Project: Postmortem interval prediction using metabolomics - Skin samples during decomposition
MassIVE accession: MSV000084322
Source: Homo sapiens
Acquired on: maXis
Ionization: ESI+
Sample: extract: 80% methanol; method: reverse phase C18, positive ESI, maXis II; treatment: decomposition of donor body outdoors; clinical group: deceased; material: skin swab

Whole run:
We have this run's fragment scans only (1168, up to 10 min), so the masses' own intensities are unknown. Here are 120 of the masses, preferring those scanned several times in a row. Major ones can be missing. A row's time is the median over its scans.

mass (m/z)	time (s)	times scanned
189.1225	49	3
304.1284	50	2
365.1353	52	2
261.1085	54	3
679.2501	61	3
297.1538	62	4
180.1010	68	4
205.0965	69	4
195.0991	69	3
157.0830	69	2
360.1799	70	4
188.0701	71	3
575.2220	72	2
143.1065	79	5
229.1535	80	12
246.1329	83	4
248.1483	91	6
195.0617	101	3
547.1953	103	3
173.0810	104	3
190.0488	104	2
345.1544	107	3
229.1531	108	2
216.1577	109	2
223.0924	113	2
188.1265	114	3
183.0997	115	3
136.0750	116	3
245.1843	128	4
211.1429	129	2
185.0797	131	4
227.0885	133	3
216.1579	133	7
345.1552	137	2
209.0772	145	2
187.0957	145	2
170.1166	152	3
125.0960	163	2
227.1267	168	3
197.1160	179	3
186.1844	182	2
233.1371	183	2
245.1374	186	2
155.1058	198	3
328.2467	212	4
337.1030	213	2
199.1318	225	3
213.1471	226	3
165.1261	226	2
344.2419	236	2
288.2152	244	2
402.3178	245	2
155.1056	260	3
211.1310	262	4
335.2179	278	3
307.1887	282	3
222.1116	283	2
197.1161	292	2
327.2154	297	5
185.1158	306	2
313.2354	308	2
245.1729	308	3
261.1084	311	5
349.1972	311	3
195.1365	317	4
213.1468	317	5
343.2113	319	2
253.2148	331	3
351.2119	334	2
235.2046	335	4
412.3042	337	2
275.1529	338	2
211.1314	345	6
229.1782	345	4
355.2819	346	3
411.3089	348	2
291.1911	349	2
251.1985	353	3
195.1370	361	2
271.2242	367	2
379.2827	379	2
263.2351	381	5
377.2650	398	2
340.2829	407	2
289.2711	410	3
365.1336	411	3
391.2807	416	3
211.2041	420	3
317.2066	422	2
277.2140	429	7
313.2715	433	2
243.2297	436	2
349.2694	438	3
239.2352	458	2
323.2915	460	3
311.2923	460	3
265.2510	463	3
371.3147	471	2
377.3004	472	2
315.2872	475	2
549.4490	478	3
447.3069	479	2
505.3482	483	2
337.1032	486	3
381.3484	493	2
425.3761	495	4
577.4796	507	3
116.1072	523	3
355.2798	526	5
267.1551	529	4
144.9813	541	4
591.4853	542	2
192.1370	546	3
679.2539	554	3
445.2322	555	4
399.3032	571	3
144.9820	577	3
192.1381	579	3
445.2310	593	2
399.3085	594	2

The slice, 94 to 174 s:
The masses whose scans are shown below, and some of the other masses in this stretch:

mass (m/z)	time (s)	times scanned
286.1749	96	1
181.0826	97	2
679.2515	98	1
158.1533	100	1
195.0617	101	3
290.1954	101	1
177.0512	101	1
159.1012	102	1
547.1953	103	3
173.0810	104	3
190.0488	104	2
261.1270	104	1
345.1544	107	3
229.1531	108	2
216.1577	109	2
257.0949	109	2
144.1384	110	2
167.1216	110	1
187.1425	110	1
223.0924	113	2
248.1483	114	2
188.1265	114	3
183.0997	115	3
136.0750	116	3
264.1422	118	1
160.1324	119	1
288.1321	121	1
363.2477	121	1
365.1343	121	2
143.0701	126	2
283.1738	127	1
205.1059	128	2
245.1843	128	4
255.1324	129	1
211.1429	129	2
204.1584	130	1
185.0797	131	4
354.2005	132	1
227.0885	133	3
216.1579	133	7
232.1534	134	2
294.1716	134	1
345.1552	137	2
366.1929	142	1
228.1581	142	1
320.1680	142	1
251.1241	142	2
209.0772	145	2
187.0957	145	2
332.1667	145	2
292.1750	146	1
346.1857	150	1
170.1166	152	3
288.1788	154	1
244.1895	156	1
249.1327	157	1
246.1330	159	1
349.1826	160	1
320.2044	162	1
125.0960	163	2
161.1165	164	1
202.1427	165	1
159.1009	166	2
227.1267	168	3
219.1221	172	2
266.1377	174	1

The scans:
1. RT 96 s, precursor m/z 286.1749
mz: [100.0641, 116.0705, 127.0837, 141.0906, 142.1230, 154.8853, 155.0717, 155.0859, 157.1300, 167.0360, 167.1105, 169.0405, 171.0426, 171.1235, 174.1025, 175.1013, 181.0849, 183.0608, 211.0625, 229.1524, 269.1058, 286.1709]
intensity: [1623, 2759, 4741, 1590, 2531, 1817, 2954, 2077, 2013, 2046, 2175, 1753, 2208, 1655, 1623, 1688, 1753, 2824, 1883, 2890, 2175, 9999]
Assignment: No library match. Formula: undetermined. Small ions: 116.0705 C5H10NO2+.

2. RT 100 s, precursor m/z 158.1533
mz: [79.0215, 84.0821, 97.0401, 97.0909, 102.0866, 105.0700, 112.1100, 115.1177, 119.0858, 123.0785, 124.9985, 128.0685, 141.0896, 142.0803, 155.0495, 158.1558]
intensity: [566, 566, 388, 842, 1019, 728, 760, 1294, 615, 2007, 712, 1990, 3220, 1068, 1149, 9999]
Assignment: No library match. Formula: undetermined. Small ions: 84.0821 C5H10N+. Possible markers: 84.0821 (lysine or pipecolate immonium).

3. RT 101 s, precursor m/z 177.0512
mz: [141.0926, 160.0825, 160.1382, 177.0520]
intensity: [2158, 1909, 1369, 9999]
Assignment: Ion formula probably C8H10NaO3+. This ion alone may not settle the call.

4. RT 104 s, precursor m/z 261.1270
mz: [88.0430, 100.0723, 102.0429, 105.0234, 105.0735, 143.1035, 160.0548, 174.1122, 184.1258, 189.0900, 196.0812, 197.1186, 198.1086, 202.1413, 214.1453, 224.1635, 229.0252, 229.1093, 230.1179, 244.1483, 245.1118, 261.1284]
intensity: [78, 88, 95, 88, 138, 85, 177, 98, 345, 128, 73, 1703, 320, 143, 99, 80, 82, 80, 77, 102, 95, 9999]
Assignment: Ion formula probably C10H22NaO6+. This ion alone may not settle the call.

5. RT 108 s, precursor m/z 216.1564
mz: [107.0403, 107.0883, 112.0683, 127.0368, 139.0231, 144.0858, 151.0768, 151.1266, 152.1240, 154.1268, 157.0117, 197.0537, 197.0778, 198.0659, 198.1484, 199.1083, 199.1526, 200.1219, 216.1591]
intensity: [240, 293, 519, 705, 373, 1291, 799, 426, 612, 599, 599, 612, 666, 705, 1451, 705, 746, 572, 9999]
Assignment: Ion formula probably C11H22NO3+. A better scan would help confirm this.

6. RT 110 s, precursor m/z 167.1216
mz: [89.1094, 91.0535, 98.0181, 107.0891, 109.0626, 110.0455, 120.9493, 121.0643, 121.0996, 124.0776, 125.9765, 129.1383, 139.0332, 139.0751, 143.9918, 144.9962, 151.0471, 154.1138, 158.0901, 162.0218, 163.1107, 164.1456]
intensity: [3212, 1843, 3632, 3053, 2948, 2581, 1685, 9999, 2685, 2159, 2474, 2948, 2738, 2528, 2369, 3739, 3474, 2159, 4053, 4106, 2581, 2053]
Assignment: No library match. Formula: undetermined.

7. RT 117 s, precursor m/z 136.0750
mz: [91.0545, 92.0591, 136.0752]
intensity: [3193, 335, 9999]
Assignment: Composition C8H10NO+; not identified further.

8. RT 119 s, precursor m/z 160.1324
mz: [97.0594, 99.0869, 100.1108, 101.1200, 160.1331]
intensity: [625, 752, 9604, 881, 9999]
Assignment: Composition C8H18NO2+; not identified further.

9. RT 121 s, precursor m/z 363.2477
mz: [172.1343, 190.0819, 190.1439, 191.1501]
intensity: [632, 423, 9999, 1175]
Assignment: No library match. Ranked ion formulas (unconfirmed): C17H35N2O6+ 0.13.

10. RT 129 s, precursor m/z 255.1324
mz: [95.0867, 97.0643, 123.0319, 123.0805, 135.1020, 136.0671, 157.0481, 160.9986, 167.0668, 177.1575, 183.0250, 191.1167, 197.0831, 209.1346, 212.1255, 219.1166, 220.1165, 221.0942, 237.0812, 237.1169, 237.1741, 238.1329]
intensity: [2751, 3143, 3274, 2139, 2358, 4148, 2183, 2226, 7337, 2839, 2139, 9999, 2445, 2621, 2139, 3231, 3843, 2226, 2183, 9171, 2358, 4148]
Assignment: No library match. Formula: undetermined. Losses from the precursor: HNCO to 212.1255, CH2O2 + H2O to 191.1167. Small ions: 95.0867 C7H11+.

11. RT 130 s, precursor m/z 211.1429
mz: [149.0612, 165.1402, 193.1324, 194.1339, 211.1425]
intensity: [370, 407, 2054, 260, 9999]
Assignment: Assigned product ions: 193.1324 C11H17N2O+, 165.1402 C10H17N2+. Ion C11H19N2O2+, likely [M+H]+ of C11H18N2O2; structure open.
Structure candidates for C11H18N2O2 [M+H]+, most likely first: 8-(1H-imidazol-5-yl)octanoic acid, O=C(O)CCCCCCCc1cnc[nH]1, p=0.38 | none of these, p=0.62

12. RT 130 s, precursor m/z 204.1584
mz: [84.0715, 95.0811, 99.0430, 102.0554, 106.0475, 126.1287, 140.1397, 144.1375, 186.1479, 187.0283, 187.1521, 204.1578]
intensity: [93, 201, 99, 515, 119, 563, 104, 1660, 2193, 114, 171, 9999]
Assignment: Fragments: 186.1479 C10H20NO2+, 144.1375 C8H18NO+. Ion C10H22NO3+, likely [M+H]+ of C10H21NO3; structure open.

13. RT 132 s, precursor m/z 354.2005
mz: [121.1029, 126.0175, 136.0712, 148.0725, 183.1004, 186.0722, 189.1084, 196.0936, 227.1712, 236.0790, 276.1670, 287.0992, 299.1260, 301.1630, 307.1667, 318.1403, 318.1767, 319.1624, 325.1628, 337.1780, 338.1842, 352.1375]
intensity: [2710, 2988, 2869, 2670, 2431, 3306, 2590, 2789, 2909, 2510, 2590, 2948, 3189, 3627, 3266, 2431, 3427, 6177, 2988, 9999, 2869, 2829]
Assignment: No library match. Ranked ion formulas (unconfirmed): C17H28N3O5+ 0.59. Assuming C17H28N3O5+: assigned product ions: 337.1780 C17H25N2O5+, 319.1624 C17H23N2O4+, 307.1667 C16H23N2O4+. Losses from the precursor: H2O + NH3 to 319.1624.

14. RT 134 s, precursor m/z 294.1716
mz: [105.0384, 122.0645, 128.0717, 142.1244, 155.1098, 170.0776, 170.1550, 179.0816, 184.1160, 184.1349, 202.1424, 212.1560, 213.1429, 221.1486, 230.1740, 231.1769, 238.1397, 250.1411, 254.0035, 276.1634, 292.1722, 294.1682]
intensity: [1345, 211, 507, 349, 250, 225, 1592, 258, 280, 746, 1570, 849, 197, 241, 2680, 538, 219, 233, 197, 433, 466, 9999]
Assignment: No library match. Ranked ion formulas (unconfirmed): C16H24NO4+ 0.62; C13H28NO4S+ 0.38. If right, neutral C16H23NO4, [M+H]+. Assuming C16H24NO4+: fragment formulas: 250.1411 C14H20NO3+, 202.1424 C10H20NO3+, 184.1349 C10H18NO2+, 170.1550 C10H20NO+, 142.1244 C8H16NO+, 128.0717 C6H10NO2+. Losses from the precursor: H2O to 276.1634.

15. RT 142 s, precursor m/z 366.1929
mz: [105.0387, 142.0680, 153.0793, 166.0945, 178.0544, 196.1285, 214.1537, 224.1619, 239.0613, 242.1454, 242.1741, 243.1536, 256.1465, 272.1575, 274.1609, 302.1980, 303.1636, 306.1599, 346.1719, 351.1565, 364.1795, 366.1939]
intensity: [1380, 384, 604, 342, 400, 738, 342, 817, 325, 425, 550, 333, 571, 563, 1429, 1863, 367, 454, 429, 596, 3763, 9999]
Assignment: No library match. Formula: undetermined.

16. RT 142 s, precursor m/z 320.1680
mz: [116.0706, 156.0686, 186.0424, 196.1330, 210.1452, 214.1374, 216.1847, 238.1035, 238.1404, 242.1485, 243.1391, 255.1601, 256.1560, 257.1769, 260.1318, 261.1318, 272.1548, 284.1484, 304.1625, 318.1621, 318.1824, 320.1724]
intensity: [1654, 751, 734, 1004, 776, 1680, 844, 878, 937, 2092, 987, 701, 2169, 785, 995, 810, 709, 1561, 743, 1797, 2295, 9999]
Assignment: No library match. Formula: undetermined. Losses from the precursor: 2 H2O to 284.1484. Small ions: 116.0706 C5H10NO2+.

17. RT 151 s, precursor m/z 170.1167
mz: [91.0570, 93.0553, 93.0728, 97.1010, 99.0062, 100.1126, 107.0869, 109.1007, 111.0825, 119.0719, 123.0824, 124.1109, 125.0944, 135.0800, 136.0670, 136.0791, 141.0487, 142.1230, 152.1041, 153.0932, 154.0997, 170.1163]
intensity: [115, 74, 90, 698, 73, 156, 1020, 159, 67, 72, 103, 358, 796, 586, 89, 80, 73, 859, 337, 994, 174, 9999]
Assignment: Composition C9H16NO2+; not identified further.

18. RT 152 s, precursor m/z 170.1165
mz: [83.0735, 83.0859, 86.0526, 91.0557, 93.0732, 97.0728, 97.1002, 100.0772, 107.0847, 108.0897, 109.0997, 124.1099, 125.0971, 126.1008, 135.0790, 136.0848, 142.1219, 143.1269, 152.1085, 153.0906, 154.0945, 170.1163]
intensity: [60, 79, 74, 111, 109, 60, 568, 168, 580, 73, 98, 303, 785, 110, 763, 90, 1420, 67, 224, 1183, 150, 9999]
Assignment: Assigned ions: 153.0906 C9H13O2+, 142.1219 C8H16NO+, 135.0790 C9H11O+, 125.0971 C8H13O+. Composition C9H16NO2+; not identified further.

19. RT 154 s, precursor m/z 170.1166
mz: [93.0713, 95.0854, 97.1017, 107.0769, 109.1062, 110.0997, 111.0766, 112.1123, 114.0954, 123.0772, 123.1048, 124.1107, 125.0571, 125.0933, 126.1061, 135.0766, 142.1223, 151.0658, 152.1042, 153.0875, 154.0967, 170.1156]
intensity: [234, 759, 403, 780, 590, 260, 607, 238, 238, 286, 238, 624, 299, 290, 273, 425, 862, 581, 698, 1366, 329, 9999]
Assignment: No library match. Formula: undetermined. Losses from the precursor: CO to 142.1223, CH2O2 to 124.1107, C2H5NO2 to 95.0854. Small ions: 112.1123 C7H14N+, 97.1017 C7H13+.

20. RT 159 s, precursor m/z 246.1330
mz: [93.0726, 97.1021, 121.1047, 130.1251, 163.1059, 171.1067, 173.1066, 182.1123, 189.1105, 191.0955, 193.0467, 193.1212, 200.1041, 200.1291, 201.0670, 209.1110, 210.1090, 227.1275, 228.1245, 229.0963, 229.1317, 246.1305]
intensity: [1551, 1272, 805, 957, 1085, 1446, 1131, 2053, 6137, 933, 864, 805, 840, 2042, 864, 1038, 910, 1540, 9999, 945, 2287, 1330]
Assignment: Ion C11H20NO5+, likely [M+H]+ of C11H19NO5; structure open.

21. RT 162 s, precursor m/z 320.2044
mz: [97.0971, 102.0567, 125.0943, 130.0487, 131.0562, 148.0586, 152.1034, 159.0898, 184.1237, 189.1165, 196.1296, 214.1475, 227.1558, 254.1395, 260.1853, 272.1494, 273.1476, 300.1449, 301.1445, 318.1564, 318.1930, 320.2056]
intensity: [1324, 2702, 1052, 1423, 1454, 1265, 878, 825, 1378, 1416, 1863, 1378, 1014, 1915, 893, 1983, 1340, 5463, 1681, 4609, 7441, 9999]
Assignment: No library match. Formula: undetermined. Losses from the precursor: C2H4O2 to 260.1853. Small ions: 102.0567 C4H8NO2+.

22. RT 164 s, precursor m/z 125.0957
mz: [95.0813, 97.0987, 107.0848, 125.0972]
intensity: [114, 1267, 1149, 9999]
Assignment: Ion C8H13O+, likely [M+H]+ of C8H12O; structure open.

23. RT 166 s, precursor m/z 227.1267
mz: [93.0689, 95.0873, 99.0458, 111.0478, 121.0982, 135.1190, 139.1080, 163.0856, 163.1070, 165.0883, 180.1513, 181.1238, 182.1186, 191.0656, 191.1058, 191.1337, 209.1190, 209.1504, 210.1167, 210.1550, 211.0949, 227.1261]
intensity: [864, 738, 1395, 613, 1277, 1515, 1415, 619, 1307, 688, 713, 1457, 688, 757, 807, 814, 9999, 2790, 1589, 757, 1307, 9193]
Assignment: Assigned ions: 211.0949 C11H15O4+, 209.1190 C12H17O3+, 181.1238 C11H17O2+, 99.0458 C5H7O2+. Ion formula probably C12H19O4+.

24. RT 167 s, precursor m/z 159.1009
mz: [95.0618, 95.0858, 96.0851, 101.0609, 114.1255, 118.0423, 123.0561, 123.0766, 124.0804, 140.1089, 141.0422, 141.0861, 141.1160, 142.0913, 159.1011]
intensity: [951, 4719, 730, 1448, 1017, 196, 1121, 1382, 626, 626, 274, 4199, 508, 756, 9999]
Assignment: Assigned ions: 101.0609 C5H9O2+, 95.0858 C7H11+. Composition C8H15O3+; not identified further.

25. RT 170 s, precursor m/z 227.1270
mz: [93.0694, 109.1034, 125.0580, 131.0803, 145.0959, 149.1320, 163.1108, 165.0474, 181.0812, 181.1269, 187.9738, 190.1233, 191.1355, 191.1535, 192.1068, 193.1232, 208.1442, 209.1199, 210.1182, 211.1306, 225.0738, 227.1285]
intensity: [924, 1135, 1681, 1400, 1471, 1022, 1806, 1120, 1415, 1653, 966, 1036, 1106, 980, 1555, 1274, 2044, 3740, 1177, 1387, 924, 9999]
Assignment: Peaks explained: 163.1108 C11H15O+, 149.1320 C11H17+, 125.0580 C7H9O2+, 93.0694 C7H9+. Ion formula probably C12H19O4+.

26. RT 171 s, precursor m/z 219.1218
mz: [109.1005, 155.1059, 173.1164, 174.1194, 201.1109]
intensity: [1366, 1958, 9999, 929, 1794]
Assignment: Fragments: 201.1109 C10H17O4+, 173.1164 C9H17O3+, 155.1059 C9H15O2+. Ion C10H19O5+, likely [M+H]+ of C10H18O5; structure open.
Structure candidates for C10H18O5 [M+H]+, most likely first: 2-Hydroxydecanedioic acid, O=C(O)CCCCCCCC(O)C(=O)O, p=0.29 | none of these, p=0.71

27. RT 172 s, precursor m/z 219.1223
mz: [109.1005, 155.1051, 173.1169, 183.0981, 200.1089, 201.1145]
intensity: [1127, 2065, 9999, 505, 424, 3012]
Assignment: Fragments: 201.1145 C10H17O4+, 173.1169 C9H17O3+. Ion C10H19O5+, likely [M+H]+ of C10H18O5; structure open.
Structure candidates for C10H18O5 [M+H]+, most likely first: 2-Hydroxydecanedioic acid, O=C(O)CCCCCCCC(O)C(=O)O, p=0.29 | none of these, p=0.71

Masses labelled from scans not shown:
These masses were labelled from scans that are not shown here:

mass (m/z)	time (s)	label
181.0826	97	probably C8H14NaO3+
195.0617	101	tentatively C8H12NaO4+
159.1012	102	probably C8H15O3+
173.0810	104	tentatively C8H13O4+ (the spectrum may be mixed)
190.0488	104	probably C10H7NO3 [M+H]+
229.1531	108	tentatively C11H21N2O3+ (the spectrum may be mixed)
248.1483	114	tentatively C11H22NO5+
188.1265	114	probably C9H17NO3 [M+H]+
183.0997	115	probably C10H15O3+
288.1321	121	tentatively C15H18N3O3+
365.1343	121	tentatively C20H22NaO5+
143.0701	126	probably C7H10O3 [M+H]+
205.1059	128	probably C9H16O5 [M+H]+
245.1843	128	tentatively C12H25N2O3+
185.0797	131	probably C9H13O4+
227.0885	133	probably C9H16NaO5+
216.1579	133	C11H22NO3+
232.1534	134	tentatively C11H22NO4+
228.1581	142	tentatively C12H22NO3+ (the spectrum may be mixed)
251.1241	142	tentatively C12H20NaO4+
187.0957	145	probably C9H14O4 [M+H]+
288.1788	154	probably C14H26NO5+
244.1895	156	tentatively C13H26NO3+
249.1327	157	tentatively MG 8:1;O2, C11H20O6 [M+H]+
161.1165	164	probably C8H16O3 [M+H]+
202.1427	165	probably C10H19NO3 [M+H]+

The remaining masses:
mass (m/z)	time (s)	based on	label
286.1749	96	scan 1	unknown
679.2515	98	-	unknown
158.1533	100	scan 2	unknown
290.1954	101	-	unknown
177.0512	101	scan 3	tentatively C8H10NaO3+
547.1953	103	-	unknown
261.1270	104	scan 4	tentatively C10H22NaO6+
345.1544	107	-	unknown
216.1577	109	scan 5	tentatively C11H22NO3+
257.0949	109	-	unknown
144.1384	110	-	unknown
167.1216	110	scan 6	unknown
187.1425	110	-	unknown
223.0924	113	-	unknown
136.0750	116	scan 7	C8H10NO+
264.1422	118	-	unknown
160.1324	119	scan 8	C8H18NO2+
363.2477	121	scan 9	unknown
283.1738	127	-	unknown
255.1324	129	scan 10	unknown
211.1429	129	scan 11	probably C11H18N2O2 [M+H]+
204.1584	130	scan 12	probably C10H21NO3 [M+H]+
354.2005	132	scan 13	unknown
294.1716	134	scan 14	unknown
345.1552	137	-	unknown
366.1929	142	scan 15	unknown
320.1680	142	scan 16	unknown
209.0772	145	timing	probably [M+Na]+ of the molecule that gives 187.0957 (C9H14O4)
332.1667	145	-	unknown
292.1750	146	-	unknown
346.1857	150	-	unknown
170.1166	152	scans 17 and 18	C9H16NO2+
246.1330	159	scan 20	probably C11H19NO5 [M+H]+
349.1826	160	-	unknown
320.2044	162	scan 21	unknown
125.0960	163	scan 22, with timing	probably [M+H-2H2O]+ of the molecule that gives 161.1165 (C8H16O3)
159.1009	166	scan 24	probably C8H15O3+
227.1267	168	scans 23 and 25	tentatively C12H19O4+
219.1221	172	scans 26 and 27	probably C10H18O5 [M+H]+
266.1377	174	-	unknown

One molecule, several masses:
- At 145 s, 2 masses probably come from one molecule, C9H14O4: 187.0957 [M+H]+ and 209.0772 [M+Na]+.
- At 164 s, 2 masses probably come from one molecule, C8H16O3: 161.1165 [M+H]+ and 125.0960 [M+H-2H2O]+.